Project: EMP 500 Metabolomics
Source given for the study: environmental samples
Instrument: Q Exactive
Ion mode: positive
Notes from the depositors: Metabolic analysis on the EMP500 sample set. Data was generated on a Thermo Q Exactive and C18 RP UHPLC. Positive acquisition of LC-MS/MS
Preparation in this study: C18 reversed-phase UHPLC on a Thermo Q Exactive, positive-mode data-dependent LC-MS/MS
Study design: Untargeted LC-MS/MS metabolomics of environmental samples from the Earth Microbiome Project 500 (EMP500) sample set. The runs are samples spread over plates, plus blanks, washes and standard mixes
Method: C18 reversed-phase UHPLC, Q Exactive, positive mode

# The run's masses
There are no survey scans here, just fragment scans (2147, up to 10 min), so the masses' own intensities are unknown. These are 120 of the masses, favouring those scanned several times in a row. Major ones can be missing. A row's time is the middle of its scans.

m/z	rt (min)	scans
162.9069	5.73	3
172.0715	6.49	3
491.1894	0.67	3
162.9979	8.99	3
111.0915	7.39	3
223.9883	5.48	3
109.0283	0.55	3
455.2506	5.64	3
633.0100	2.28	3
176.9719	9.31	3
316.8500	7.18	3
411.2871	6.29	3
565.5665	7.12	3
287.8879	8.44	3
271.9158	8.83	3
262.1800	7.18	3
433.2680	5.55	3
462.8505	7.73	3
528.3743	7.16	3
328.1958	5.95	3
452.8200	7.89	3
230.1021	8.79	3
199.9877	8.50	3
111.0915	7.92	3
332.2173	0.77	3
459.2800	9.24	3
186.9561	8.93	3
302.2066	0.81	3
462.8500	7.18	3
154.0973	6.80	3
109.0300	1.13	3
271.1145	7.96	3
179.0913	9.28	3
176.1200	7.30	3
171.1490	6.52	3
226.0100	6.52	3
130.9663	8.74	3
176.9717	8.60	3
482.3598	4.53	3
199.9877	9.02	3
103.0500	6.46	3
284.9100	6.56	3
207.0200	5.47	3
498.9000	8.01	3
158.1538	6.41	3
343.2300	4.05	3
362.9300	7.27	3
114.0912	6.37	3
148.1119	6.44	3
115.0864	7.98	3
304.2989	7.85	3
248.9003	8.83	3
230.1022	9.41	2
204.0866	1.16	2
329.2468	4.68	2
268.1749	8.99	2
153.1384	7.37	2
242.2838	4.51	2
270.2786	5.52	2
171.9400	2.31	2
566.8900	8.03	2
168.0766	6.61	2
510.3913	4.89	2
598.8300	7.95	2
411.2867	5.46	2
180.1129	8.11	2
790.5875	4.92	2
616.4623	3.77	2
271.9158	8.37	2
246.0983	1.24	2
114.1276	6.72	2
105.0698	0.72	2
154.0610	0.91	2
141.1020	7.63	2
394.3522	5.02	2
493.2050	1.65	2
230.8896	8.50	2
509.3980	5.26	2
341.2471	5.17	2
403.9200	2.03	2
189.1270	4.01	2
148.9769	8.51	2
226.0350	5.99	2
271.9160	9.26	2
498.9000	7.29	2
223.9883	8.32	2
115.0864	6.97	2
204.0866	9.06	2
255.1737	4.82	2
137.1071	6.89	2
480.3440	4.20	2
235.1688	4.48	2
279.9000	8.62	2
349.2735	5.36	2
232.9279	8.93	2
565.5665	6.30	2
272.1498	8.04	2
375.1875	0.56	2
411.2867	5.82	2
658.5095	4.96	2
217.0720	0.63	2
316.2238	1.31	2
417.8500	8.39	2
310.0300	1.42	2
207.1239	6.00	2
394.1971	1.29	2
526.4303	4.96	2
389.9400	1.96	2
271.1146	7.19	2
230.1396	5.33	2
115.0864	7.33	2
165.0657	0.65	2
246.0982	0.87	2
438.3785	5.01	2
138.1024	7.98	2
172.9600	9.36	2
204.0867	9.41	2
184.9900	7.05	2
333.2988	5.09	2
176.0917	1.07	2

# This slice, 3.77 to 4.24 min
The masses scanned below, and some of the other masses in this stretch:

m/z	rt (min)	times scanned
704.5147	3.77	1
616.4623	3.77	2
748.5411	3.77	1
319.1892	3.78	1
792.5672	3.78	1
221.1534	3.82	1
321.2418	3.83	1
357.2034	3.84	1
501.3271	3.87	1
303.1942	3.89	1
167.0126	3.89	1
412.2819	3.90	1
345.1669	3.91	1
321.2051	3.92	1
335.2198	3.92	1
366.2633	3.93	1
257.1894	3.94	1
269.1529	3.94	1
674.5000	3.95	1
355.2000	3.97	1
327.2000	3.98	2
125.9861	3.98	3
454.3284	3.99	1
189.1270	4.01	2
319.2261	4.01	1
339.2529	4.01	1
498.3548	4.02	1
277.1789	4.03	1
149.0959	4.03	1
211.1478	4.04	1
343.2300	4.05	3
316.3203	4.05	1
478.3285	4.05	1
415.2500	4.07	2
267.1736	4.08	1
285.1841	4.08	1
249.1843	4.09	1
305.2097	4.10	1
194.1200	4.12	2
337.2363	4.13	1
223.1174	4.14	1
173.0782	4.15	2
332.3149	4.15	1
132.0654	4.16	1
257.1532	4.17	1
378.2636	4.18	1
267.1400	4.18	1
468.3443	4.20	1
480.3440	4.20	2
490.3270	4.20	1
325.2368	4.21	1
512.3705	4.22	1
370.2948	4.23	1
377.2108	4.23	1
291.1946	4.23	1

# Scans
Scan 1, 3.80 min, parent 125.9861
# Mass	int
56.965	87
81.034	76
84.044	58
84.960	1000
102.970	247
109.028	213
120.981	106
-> Probably not a sample metabolite as such: calcium adduct ion, CaC3H4NO2+. Confidence 0.65.

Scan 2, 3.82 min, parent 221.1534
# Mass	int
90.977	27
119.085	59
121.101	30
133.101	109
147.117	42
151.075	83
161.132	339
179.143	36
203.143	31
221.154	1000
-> Ion formula C14H21O2+; adduct and structure open. Confidence 1.00.
Peaks:
- 221.154 C14H21O2+ (precursor)
- 203.143 C14H19O+ loss of H2O
- 179.143 C12H19O+ loss of C2H2O
- 161.132 C12H17+ loss of C2H4O2
- 151.075 C9H11O2+ loss of C5H10
- 147.117 C11H15+ loss of C3H6O2
- 133.101 C10H13+ loss of C4H8O2
- 121.101 C9H13+
- 119.085 C9H11+

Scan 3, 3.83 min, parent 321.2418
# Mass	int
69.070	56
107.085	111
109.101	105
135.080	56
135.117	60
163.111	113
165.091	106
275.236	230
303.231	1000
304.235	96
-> [M+H]+ of C20H32O3; a weak lead is 12,15-Epoxy-13,14-dimethyloctadeca-12,14,16-trienoic acid, CC=Cc1oc(CCCCCCCCCCC(=O)O)c(C)c1C or something close to it. Confidence 0.55.
Peaks:
- 303.231 C20H31O2+ loss of H2O
- 275.236 C19H31O+ loss of CH2O2
- 165.091 C10H13O2+
- 163.111 C11H15O+
- 135.117 C10H15+
- 135.080 C9H11O+
- 109.101 C8H13+
- 107.085 C8H11+
- 69.070 C5H9+

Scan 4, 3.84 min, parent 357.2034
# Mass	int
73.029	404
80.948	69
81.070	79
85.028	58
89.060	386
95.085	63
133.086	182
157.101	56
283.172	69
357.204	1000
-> Ion C20H30NaO4+, likely [M+Na]+ of C20H30O4; structure open. A better scan would help confirm this. Confidence 0.73.
Peaks:
- 357.204 C20H30NaO4+ (precursor)
- 157.101 C12H13+
- 95.085 C7H11+
- 85.028 C4H5O2+
- 81.070 C6H9+
- 73.029 C3H5O2+

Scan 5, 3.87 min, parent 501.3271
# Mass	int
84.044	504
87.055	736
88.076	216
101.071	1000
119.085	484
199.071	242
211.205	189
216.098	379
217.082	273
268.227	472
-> Tentative composition C24H45N4O7+. Confidence 0.84.
Peaks:
- 268.227 C16H30NO2+
- 217.082 C8H13N2O5+
- 216.098 C8H14N3O4+
- 211.205 C14H27O+
- 199.071 C8H11N2O4+
- 119.085 C9H11+
- 101.071 C4H9N2O+
- 88.076 C4H10NO+
- 87.055 C3H7N2O+
- 84.044 C4H6NO+

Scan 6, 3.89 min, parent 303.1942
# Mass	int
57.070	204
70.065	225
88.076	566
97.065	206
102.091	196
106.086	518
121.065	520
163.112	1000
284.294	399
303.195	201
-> Fragments with one fitting formula: 163.112 C11H15O+, 121.065 C8H9O+, 102.091 C5H12NO+, 97.065 C6H9O+, 88.076 C4H10NO+, 70.065 C4H8N+, 57.070 C4H9+. Often a marker: 70.065 (proline immonium); isomers are possible. No confident formula. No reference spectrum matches.

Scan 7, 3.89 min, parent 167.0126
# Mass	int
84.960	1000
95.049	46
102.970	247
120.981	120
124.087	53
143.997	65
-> Reads as inorganic or metal-containing ion. Confidence 0.80.

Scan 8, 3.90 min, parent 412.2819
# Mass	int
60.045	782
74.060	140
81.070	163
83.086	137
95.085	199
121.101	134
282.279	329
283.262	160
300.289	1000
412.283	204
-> Tentative composition C24H39NNaO3+. Another ion of the same compound would help confirm this. Confidence 0.69.
Peaks:
- 412.283 C24H39NNaO3+ (precursor)
- 283.262 C18H35O2+
- 282.279 C18H36NO+
- 121.101 C9H13+
- 95.085 C7H11+
- 83.086 C6H11+
- 81.070 C6H9+
- 74.060 C3H8NO+
- 60.045 C2H6NO+

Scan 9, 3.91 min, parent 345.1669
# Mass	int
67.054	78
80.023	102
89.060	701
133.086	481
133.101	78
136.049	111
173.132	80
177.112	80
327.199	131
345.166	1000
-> Tentative composition C18H26NaO5+. A better scan would help confirm this. Confidence 0.71.
Peaks:
- 345.166 C18H26NaO5+ (precursor)
- 173.132 C13H17+
- 133.101 C10H13+
- 67.054 C5H7+

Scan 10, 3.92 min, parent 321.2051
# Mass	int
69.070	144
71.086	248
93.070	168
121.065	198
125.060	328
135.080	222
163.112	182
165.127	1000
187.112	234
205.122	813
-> Tentatively the lipid FA 19:5;O2 (C19H28O4, [M+H]+). Confidence 0.50.
Peaks:
- 205.122 C13H17O2+
- 187.112 C13H15O+
- 165.127 C11H17O+
- 163.112 C11H15O+
- 135.080 C9H11O+
- 125.060 C7H9O2+
- 121.065 C8H9O+
- 93.070 C7H9+
- 71.086 C5H11+
- 69.070 C5H9+

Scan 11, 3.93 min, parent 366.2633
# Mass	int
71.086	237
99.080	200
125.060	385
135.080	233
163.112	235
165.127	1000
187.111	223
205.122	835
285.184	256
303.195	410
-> Ion formula C21H36NO4+; adduct and structure open. Confidence 0.99.
Peaks:
- 303.195 C19H27O3+
- 285.184 C19H25O2+
- 205.122 C13H17O2+
- 187.111 C13H15O+
- 165.127 C11H17O+
- 163.112 C11H15O+
- 135.080 C9H11O+
- 125.060 C7H9O2+
- 99.080 C6H11O+
- 71.086 C5H11+

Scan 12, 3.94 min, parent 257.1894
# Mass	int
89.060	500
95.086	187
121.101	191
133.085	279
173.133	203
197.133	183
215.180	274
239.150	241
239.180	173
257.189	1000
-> Neutral losses: H2O to 239.180. Fragments with one fitting formula: 173.133 C13H17+, 121.101 C9H13+, 95.086 C7H11+. No confident formula. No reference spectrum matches.

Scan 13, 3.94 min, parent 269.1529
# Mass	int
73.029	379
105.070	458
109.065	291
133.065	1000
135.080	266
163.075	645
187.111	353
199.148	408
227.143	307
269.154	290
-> Ion formula C18H21O2+; adduct and structure open. Confidence 1.00.
Peaks:
- 269.154 C18H21O2+ (precursor)
- 227.143 C16H19O+ loss of C2H2O
- 199.148 C15H19+ loss of C3H2O2
- 187.111 C13H15O+ loss of C5H6O
- 163.075 C10H11O2+
- 135.080 C9H11O+
- 133.065 C9H9O+
- 109.065 C7H9O+
- 105.070 C8H9+
- 73.029 C3H5O2+

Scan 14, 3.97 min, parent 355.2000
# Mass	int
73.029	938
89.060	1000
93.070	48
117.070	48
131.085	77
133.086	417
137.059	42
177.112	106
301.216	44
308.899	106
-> Fragments with one fitting formula: 133.086 C6H13O3+, 131.085 C10H11+, 89.060 C4H9O2+, 73.029 C3H5O2+. Often a marker: 133.086 (polyethylene glycol unit), 89.060 (polyethylene glycol unit); isomers are possible. No confident formula. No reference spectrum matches.

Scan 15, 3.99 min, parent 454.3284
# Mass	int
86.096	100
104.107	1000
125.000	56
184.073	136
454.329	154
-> Probably LPC O-14:0, C22H48NO6P, as [M+H]+. Confidence 0.81.
Peaks:
- 454.329 C22H49NO6P+ (precursor)
- 184.073 C5H15NO4P+
- 125.000 C2H6O4P+
- 104.107 C5H14NO+
- 86.096 C5H12N+

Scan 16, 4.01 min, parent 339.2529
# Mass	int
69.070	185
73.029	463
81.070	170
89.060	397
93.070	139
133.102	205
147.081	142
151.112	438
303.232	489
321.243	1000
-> Ion C20H35O4+, likely [M+H]+ of C20H34O4; structure open. Confidence 0.85.
Peaks:
- 321.243 C20H33O3+ loss of H2O
- 303.232 C20H31O2+ loss of 2 H2O
- 151.112 C10H15O+
- 147.081 C10H11O+
- 133.102 C10H13+
- 93.070 C7H9+
- 81.070 C6H9+
- 73.029 C3H5O2+
- 69.070 C5H9+

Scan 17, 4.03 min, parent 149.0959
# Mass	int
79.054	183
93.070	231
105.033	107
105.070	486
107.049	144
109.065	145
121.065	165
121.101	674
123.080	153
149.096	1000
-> Ion formula C10H13O+; adduct and structure open. Confidence 1.00.
Peaks:
- 149.096 C10H13O+ (precursor)
- 123.080 C8H11O+ loss of C2H2
- 121.101 C9H13+ loss of CO
- 121.065 C8H9O+ loss of C2H4
- 109.065 C7H9O+ loss of C3H4
- 107.049 C7H7O+ loss of C3H6
- 105.070 C8H9+ loss of C2H4O
- 105.033 C7H5O+ loss of C3H8
- 93.070 C7H9+ loss of C3H4O
- 79.054 C6H7+ loss of C4H6O

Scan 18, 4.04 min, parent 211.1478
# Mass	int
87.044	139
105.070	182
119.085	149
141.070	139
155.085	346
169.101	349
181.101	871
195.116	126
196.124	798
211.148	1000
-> Ion formula C16H19+; adduct and structure open. Confidence 0.99.
Peaks:
- 211.148 C16H19+ (precursor)
- 196.124 C15H16+•
- 195.116 C15H15+ loss of CH4
- 181.101 C14H13+ loss of C2H6
- 169.101 C13H13+ loss of C3H6
- 155.085 C12H11+ loss of C4H8
- 141.070 C11H9+ loss of C5H10
- 119.085 C9H11+ loss of C7H8
- 105.070 C8H9+

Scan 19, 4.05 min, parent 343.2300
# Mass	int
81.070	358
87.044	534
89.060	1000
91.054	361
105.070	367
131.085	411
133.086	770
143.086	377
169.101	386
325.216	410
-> Fragments with one fitting formula: 143.086 C11H11+, 133.086 C6H13O3+, 131.085 C10H11+, 105.070 C8H9+, 91.054 C7H7+, 89.060 C4H9O2+, 87.044 C4H7O2+, 81.070 C6H9+. Often a marker: 133.086 (polyethylene glycol unit), 91.054 (benzyl or tropylium), 89.060 (polyethylene glycol unit); isomers are possible. No confident formula. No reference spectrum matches.

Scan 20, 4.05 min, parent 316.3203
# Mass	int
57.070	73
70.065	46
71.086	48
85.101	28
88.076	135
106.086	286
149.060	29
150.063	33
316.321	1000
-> Ion formula C19H42NO2+; adduct and structure open. Confidence 1.00.
Peaks:
- 316.321 C19H42NO2+ (precursor)
- 85.101 C6H13+
- 71.086 C5H11+
- 57.070 C4H9+

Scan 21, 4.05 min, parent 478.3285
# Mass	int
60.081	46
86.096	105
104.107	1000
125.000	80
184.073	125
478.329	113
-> Probably LPC O-16:2, C24H48NO6P, as [M+H]+. Confidence 0.80.
Peaks:
- 478.329 C24H49NO6P+ (precursor)
- 184.073 C5H15NO4P+
- 125.000 C2H6O4P+
- 104.107 C5H14NO+
- 86.096 C5H12N+
- 60.081 C3H10N+

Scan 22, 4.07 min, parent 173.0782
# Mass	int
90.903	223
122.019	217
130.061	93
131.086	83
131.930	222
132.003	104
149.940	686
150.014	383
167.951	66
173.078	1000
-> Tentative composition C6H14NaO4+. A better scan would help confirm this. Some main peaks are unassigned, so the spectrum may be mixed.

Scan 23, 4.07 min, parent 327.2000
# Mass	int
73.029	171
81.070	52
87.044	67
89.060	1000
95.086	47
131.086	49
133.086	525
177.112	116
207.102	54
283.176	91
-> [M+H]+ of C14H30O8, probably heptaethylene glycol, OCCOCCOCCOCCOCCOCCOCCO. Confidence 0.71. Likely class: Organooxygen compounds.
Peaks:
- 283.176 C12H27O7+ loss of C2H4O
- 177.112 C8H17O4+ (*CCOCCOCCOCCO)
- 133.086 C6H13O3+ (*CCOCCOCCO)
- 131.086 C10H11+
- 95.086 C7H11+
- 89.060 C4H9O2+ (*CCOCCO)
- 87.044 C4H7O2+
- 81.070 C6H9+
- 73.029 C3H5O2+
Chance of each structure for C14H30O8 [M+H]+:
- heptaethylene glycol, OCCOCCOCCOCCOCCOCCOCCO: 0.71
- none of these: 0.29

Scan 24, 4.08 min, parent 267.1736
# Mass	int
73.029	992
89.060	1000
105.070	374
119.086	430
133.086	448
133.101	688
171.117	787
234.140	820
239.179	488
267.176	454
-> Ion formula C19H23O+; adduct and structure open. Confidence 1.00.
Peaks:
- 267.176 C19H23O+ (precursor)
- 239.179 C18H23+ loss of CO
- 234.140 C18H18+•
- 171.117 C13H15+ loss of C6H8O
- 133.101 C10H13+
- 119.086 C9H11+
- 105.070 C8H9+

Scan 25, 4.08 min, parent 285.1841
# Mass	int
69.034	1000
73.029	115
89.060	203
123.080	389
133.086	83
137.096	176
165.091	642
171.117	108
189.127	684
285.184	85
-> Ion formula C19H25O2+; adduct and structure open. Confidence 1.00.
Peaks:
- 285.184 C19H25O2+ (precursor)
- 189.127 C13H17O+ loss of C6H8O
- 171.117 C13H15+
- 165.091 C10H13O2+
- 137.096 C9H13O+
- 123.080 C8H11O+
- 73.029 C3H5O2+
- 69.034 C4H5O+

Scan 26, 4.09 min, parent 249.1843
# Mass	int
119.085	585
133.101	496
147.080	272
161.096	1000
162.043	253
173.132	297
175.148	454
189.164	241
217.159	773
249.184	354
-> Ion formula C16H25O2+; adduct and structure open. Confidence 1.00.
Peaks:
- 249.184 C16H25O2+ (precursor)
- 217.159 C15H21O+ loss of CH4O
- 189.164 C14H21+ loss of C2H4O2
- 175.148 C13H19+ loss of C3H6O2
- 173.132 C13H17+ loss of C3H8O2
- 161.096 C11H13O+ loss of C5H12O
- 147.080 C10H11O+
- 133.101 C10H13+
- 119.085 C9H11+

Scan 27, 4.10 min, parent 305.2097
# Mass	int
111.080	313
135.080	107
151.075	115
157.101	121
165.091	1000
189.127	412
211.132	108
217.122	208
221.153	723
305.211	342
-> Ion C19H29O3+, likely [M+H]+ of C19H28O3; structure open. Confidence 0.80.
Peaks:
- 305.211 C19H29O3+ (precursor)
- 221.153 C14H21O2+ loss of C5H8O
- 217.122 C14H17O2+ loss of C5H12O
- 211.132 C12H19O3+ loss of C7H10
- 189.127 C13H17O+
- 165.091 C10H13O2+
- 157.101 C12H13+
- 151.075 C9H11O2+
- 135.080 C9H11O+
- 111.080 C7H11O+

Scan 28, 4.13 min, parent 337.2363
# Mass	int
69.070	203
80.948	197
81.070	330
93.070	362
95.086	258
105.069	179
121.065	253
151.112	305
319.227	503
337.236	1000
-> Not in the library, but it fragments like FA 18:3;O offset by +42.0106 = +C2H2O. Ion C20H33O4+, neutral C20H32O4. The formula is firmer than the structure.
Peaks:
- 337.236 C20H33O4+ (precursor)
- 319.227 C20H31O3+ loss of H2O
- 151.112 C10H15O+
- 121.065 C8H9O+
- 105.069 C8H9+
- 95.086 C7H11+
- 93.070 C7H9+
- 81.070 C6H9+
- 69.070 C5H9+

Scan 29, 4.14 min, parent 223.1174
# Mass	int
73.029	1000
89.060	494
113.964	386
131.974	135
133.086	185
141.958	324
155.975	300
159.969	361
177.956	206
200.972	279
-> [M+H]+ of C9H18O6; best candidate, uncertain: 2-[2-[2-(2-hydroxyethoxy)ethoxy]ethoxy]ethyl formate, O=COCCOCCOCCOCCO. Some main peaks are unassigned, so the spectrum may be mixed.

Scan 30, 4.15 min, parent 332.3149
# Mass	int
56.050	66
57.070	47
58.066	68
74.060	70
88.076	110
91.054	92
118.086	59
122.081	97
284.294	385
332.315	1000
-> Ion formula C19H42NO3+; adduct and structure open. Confidence 0.97. Likely class: Organonitrogen compounds.
Peaks:
- 332.315 C19H42NO3+ (precursor)
- 284.294 C18H38NO+ loss of CH4O2
- 122.081 C4H12NO3+
- 118.086 C5H12NO2+
- 91.054 C7H7+
- 88.076 C4H10NO+
- 74.060 C3H8NO+
- 58.066 C3H8N+
- 57.070 C4H9+
- 56.050 C3H6N+

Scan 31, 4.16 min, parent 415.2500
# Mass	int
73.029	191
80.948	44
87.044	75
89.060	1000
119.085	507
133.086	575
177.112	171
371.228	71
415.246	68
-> Fragments with one fitting formula: 133.086 C6H13O3+, 119.085 C9H11+, 89.060 C4H9O2+, 87.044 C4H7O2+, 73.029 C3H5O2+. Often a marker: 133.086 (polyethylene glycol unit), 89.060 (polyethylene glycol unit); isomers are possible. Tentative formulas, best first: C22H39O5S+, score 0.25. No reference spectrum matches.

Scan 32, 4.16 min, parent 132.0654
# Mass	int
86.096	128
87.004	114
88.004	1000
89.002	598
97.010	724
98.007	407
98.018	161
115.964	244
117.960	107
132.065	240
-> Ion formula C5H10NO3+; adduct and structure open. Another ion of the same compound would help confirm this. Some main peaks are unassigned, so the spectrum may be mixed.

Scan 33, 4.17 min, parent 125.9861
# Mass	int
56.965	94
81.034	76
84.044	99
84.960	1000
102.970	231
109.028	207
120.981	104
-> Probably not a sample metabolite as such: calcium adduct ion, CaC3H4NO2+. Confidence 0.65.

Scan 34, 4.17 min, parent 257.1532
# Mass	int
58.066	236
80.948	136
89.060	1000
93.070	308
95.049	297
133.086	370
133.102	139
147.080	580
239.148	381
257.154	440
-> Ion formula C17H21O2+; adduct and structure open. Confidence 0.99.
Peaks:
- 257.154 C17H21O2+ (precursor)
- 147.080 C10H11O+
- 133.102 C10H13+
- 95.049 C6H7O+
- 93.070 C7H9+

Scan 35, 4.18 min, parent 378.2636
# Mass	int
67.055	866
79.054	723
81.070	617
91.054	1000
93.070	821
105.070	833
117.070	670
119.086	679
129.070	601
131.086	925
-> Ion formula C22H36NO4+; adduct and structure open. Confidence 1.00.
Peaks:
- 131.086 C10H11+
- 129.070 C10H9+
- 119.086 C9H11+
- 117.070 C9H9+
- 105.070 C8H9+
- 93.070 C7H9+
- 91.054 C7H7+
- 81.070 C6H9+
- 79.054 C6H7+
- 67.055 C5H7+

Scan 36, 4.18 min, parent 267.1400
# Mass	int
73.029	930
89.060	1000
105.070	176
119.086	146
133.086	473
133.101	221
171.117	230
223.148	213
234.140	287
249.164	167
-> Fragments with one fitting formula: 133.101 C10H13+, 119.086 C9H11+, 105.070 C8H9+, 89.060 C4H9O2+, 73.029 C3H5O2+. Often a marker: 89.060 (polyethylene glycol unit); isomers are possible. No confident formula. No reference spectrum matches.

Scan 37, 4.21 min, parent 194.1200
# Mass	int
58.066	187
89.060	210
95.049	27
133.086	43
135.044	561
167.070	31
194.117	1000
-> Ion C11H16NO2+, likely [M+H]+ of C11H15NO2; structure open. Confidence 0.82.
Peaks:
- 194.117 C11H16NO2+ (precursor)
- 135.044 C8H7O2+ loss of C3H9N
- 95.049 C6H7O+ loss of C5H9NO
- 58.066 C3H8N+
Chance of each structure for C11H15NO2 [M+H]+:
- Butyl 4-aminobenzoate, CCCCOC(=O)c1ccc(N)cc1: 0.20
- pentyl pyridine-4-carboxylate, CCCCCOC(=O)c1ccncc1: 0.04
- none of these: 0.76

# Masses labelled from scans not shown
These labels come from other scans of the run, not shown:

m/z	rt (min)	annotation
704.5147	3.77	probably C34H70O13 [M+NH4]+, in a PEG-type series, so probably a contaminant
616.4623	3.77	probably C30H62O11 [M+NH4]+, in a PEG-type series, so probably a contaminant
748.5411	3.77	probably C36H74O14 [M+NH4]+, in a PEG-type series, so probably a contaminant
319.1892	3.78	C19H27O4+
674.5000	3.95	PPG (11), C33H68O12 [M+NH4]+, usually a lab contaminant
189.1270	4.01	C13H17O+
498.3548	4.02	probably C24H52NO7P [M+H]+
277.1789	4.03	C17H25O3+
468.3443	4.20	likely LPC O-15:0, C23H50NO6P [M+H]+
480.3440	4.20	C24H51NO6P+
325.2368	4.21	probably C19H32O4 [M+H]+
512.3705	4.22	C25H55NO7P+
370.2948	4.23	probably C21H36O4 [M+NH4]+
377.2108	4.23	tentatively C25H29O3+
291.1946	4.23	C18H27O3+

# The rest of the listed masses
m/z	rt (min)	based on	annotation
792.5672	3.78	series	likely a PEG-type polymer or detergent, in a series 44.026 Da apart in neutral mass
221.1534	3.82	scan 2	C14H21O2+
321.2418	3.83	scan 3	tentatively 12,15-Epoxy-13,14-dimethyloctadeca-12,14,16-trienoic acid or an isomer, C20H32O3 [M+H]+
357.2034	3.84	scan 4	probably C20H30O4 [M+Na]+
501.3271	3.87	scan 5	tentatively C24H45N4O7+
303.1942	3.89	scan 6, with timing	probably [M+H-H2O]+ of the molecule that gives 321.2051 (tentatively FA 19:5;O2)
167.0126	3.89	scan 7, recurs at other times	probably an inorganic or metal-containing ion (perhaps background, or a peak's tail)
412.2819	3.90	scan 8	tentatively C24H39NNaO3+
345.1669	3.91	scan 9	tentatively C18H26NaO5+
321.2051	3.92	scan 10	tentatively FA 19:5;O2, C19H28O4 [M+H]+
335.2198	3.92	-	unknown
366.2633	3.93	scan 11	C21H36NO4+
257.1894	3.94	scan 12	unknown
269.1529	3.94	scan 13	C18H21O2+
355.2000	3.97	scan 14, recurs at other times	unknown (perhaps background, or a peak's tail)
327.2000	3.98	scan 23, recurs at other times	likely heptaethylene glycol, C14H30O8 [M+H]+, usually a lab contaminant (perhaps background, or a peak's tail)
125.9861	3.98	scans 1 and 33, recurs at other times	probably a calcium adduct ion (perhaps background, or a peak's tail)
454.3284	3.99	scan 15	likely LPC O-14:0, C22H48NO6P [M+H]+
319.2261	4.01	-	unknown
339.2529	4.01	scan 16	probably C20H34O4 [M+H]+
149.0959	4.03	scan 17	C10H13O+
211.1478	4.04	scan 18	C16H19+
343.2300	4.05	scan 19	unknown
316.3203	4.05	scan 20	C19H42NO2+
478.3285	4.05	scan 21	likely LPC O-16:2, C24H48NO6P [M+H]+
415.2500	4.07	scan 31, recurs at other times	unknown (perhaps background, or a peak's tail)
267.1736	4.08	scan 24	C19H23O+
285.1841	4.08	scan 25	C19H25O2+
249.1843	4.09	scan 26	C16H25O2+
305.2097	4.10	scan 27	probably C19H28O3 [M+H]+
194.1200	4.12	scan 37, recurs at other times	probably C11H15NO2 [M+H]+ (perhaps background, or a peak's tail)
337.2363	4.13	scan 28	C20H33O4+
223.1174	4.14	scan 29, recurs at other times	tentatively 2-[2-[2-(2-hydroxyethoxy)ethoxy]ethoxy]ethyl formate, C9H18O6 [M+H]+ (the spectrum may be mixed), usually a lab contaminant (perhaps background, or a peak's tail)
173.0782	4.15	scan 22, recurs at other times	tentatively C6H14NaO4+ (the spectrum may be mixed) (perhaps background, or a peak's tail)
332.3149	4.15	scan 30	C19H42NO3+
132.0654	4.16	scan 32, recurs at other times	probably C5H10NO3+ (the spectrum may be mixed) (perhaps background, or a peak's tail)
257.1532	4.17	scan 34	C17H21O2+
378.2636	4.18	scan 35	C22H36NO4+
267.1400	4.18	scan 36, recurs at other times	unknown (perhaps background, or a peak's tail)
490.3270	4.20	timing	probably [M+Na]+ of the molecule that gives 468.3443 (likely LPC O-15:0)

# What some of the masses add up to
- At 3.92 min, 2 masses probably come from one molecule, tentatively FA 19:5;O2 (C19H28O4): 321.2051 [M+H]+ and 303.1942 [M+H-H2O]+.
- At 4.20 min, 2 masses probably come from one molecule, likely LPC O-15:0 (C23H50NO6P): 468.3443 [M+H]+ and 490.3270 [M+Na]+.